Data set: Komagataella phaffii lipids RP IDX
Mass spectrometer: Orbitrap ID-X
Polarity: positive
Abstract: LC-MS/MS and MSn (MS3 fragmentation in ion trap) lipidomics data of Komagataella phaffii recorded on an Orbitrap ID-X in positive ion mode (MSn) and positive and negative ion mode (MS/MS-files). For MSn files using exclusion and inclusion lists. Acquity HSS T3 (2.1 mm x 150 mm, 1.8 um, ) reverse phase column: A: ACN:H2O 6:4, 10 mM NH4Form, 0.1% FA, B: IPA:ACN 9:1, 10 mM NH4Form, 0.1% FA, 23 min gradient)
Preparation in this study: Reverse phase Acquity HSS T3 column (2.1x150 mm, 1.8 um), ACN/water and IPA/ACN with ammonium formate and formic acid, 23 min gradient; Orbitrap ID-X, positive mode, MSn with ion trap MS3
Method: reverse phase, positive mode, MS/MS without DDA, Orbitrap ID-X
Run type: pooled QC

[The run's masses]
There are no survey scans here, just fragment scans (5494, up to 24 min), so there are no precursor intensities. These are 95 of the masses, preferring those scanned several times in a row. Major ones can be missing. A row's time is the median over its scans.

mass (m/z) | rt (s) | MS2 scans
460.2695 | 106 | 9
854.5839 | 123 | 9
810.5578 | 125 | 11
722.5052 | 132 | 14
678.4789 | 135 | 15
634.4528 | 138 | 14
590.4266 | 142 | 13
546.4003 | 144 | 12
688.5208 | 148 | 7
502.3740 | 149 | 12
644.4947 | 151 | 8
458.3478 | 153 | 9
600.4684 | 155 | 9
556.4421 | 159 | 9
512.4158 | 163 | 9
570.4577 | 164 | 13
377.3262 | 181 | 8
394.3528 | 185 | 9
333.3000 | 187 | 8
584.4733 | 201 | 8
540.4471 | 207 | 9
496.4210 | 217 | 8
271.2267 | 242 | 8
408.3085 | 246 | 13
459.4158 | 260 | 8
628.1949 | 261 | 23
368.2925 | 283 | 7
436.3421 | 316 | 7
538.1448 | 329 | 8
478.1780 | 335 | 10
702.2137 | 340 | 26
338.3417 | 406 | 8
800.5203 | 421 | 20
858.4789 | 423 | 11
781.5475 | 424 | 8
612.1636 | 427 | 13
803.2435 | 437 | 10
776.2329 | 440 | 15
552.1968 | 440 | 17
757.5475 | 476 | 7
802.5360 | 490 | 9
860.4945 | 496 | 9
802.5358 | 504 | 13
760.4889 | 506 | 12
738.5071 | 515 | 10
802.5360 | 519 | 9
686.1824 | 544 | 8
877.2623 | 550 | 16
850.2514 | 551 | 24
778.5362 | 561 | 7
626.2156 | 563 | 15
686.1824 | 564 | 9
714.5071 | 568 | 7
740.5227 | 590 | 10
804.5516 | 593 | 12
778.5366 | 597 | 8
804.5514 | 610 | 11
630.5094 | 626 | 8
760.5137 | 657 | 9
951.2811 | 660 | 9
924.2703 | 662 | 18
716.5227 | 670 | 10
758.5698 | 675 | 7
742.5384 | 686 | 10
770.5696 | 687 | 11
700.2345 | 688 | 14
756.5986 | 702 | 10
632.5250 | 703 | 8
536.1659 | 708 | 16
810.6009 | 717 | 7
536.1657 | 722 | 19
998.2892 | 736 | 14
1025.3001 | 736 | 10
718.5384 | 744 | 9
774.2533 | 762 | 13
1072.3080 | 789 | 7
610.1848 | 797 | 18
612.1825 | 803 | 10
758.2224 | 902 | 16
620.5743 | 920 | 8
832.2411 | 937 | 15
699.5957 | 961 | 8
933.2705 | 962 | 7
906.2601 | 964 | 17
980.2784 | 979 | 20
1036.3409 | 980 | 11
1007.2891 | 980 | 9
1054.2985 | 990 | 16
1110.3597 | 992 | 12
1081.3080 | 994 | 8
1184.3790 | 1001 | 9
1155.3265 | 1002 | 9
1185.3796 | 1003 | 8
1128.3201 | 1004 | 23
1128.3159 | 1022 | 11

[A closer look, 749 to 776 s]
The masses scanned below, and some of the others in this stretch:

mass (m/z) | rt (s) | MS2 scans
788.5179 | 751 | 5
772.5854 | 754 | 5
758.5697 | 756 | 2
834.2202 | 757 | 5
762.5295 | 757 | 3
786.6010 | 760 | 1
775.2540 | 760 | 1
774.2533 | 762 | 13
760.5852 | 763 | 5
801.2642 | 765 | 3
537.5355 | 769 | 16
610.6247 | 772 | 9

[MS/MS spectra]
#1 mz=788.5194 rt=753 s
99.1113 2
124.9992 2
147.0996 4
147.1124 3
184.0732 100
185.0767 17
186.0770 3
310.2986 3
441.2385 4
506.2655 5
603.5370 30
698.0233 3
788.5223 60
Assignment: Level 4: C45H75NO8P+.
Peak formulas, by exact mass:
  788.5223 C45H75NO8P+ (precursor)
  603.5370 C42H69NO+•
  506.2655 C27H41NO6P+
  441.2385 C23H38O6P+
  184.0732 C5H15NO4P+

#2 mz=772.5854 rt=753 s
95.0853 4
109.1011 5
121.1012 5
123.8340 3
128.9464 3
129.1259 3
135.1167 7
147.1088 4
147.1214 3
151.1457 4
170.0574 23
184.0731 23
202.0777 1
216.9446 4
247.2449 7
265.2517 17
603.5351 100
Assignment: Ion C43H83NO8P+, likely [M+H]+ of C43H82NO8P; structure open.
Peak formulas, by exact mass:
  603.5351 C39H71O4+ loss of C4H12NO4P
  265.2517 C18H33O+
  184.0731 C5H15NO4P+
  170.0574 C4H13NO4P+
  135.1167 C10H15+
  121.1012 C9H13+
  109.1011 C8H13+
  95.0853 C7H11+
Candidates for C43H82NO8P [M+H]+, with the chance of each:
  CCCCCCCCC=CCCCCCCCC(=O)OCC(COP(=O)(O)OCCN(C)C)OC(=O)CCCCCCCC=CCCCCCCCC 12%
  other 88%

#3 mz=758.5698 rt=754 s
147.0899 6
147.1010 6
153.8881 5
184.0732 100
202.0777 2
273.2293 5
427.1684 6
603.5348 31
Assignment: [M+H]+ of PC 34:2, C42H80NO8P (rule-based lipid annotation). Sum composition; the individual chains are not resolved.
Peak formulas, by exact mass:
  603.5348 C39H71O4+ loss of C3H10NO4P
  184.0732 C5H15NO4P+
  147.1010 C7H15O3+

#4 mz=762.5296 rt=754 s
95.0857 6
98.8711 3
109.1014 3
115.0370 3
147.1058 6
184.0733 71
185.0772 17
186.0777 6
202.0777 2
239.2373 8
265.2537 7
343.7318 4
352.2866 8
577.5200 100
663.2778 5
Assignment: PS 34:1, C40H76NO10P, [M+H]+; phosphatidylserine by its class-specific fragments. Sum composition; the individual chains are not resolved.
Peak formulas, by exact mass:
  239.2373 C16H31O+
  95.0857 C7H11+

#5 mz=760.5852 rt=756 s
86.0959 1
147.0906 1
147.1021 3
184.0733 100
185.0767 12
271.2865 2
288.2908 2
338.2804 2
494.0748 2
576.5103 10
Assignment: phosphatidylcholine; PC 34:1; C42H82NO8P; [M+H]+. Sum composition; the individual chains are not resolved.
Peak formulas, by exact mass:
  576.5103 C33H71NO4P+ loss of C9H12O4
  184.0733 C5H15NO4P+

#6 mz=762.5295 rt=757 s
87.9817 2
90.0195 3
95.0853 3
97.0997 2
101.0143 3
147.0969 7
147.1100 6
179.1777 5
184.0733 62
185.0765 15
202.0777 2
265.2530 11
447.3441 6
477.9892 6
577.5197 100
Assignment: [M+H]+ of PS 34:1, C40H76NO10P (rule-based lipid annotation).
Peak formulas, by exact mass:
  265.2530 C18H33O+

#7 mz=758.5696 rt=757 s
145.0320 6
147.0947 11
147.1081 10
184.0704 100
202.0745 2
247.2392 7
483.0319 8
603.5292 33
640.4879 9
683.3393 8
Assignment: Composition C42H81NO8P+; not identified further. A better scan would help confirm this.

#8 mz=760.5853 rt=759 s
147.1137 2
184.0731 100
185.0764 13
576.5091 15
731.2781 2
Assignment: Fragments are those of a phosphatidylcholine. Mass fits PC 34:1, C42H82NO8P, as [M+H]+.
Peak formulas, by exact mass:
  576.5091 C33H71NO4P+ loss of C9H12O4
  184.0731 C5H15NO4P+

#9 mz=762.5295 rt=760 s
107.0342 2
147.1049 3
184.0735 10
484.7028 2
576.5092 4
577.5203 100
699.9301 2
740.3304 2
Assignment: Fragments are those of a phosphatidylserine. Mass fits PS 34:1, C40H76NO10P, as [M+H]+.
Peak formulas, by exact mass:
  576.5092 C33H71NO4P+ loss of C7H6O6

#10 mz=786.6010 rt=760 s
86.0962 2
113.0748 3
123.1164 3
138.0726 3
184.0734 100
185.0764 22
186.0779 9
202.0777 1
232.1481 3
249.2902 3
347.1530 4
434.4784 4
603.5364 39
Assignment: PC 36:2, C44H84NO8P, [M+H]+; phosphatidylcholine by its class-specific fragments.
Peak formulas, by exact mass:
  603.5364 C42H69NO+•
  184.0734 C5H15NO4P+

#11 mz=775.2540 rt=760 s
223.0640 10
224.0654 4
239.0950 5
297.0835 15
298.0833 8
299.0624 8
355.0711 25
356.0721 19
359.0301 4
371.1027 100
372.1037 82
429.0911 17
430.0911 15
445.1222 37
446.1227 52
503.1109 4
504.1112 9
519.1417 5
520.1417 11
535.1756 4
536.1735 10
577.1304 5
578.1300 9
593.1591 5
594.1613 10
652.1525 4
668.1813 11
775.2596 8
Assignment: Formula: undetermined. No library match. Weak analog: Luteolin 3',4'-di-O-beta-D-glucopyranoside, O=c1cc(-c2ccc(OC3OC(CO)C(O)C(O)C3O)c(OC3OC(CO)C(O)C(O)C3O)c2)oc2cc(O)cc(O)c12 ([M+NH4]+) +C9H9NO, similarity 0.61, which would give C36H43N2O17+.

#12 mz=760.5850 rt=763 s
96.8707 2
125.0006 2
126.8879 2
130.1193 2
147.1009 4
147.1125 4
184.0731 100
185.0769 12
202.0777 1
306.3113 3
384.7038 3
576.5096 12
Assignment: [M+H]+ of PC 34:1, C42H82NO8P (rule-based lipid annotation). Only the total of carbons and double bonds is known.
Peak formulas, by exact mass:
  576.5096 C33H71NO4P+ loss of C9H12O4
  184.0731 C5H15NO4P+

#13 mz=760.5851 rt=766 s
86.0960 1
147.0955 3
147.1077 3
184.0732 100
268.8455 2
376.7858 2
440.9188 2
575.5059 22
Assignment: phosphatidylcholine; PC 34:1; C42H82NO8P; [M+H]+. Only the total of carbons and double bonds is known.
Peak formulas, by exact mass:
  575.5059 C40H65NO+•
  184.0732 C5H15NO4P+

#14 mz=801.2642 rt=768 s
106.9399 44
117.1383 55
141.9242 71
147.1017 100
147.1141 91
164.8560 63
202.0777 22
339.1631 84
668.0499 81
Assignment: Small ions: 147.1017 C7H15O3+, 117.1383 C6H17N2+. Formula: undetermined. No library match.

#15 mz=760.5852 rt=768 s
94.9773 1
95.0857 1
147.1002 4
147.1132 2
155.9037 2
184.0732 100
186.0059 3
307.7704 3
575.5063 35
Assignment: phosphatidylcholine; PC 34:1; C42H82NO8P; [M+H]+. Only the total of carbons and double bonds is known.
Peak formulas, by exact mass:
  575.5063 C40H65NO+•
  184.0732 C5H15NO4P+

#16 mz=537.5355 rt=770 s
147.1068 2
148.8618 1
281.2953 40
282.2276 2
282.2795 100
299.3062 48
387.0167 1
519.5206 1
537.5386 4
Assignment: Likely N-[2-(hexadecanoylamino)ethyl]hexadecanamide, CCCCCCCCCCCCCCCC(=O)NCCNC(=O)CCCCCCCCCCCCCCC or a close isomer (C34H68N2O2, [M+H]+).
Peak formulas, by exact mass:
  537.5386 C34H69N2O2+ (precursor)
  282.2795 C18H36NO+
  281.2953 C18H37N2+

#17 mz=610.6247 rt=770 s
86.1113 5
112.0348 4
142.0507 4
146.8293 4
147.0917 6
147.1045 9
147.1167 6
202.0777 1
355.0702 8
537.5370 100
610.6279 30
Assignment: Reads as inorganic or metal-containing ion.

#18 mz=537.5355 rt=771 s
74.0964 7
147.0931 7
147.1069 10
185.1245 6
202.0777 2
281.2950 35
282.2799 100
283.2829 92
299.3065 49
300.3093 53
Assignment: Composition C34H69N2O2+; not identified further.

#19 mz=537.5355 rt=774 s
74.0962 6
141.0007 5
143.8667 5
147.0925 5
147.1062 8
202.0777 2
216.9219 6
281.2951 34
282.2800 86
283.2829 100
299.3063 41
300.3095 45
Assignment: Composition C34H69N2O2+; not identified further. A better scan would help confirm this.

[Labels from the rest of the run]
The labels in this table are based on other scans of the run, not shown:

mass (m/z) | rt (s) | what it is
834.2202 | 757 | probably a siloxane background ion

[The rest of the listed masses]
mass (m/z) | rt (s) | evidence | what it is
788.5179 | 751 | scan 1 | C45H75NO8P+
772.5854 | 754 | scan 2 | probably C43H82NO8P [M+H]+
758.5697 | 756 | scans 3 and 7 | PC 34:2, C42H80NO8P [M+H]+
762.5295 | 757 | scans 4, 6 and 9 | PS 34:1, C40H76NO10P [M+H]+
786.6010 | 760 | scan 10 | PC 36:2, C44H84NO8P [M+H]+
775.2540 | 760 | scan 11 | unlabelled
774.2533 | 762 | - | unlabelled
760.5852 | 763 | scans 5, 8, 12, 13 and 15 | PC 34:1, C42H82NO8P [M+H]+
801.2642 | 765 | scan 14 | unlabelled
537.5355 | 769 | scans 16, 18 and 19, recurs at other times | likely N-[2-(hexadecanoylamino)ethyl]hexadecanamide or an isomer, C34H68N2O2 [M+H]+, usually a lab contaminant (perhaps background, or a peak's tail)
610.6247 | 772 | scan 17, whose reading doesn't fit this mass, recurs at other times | unlabelled (perhaps background, or a peak's tail)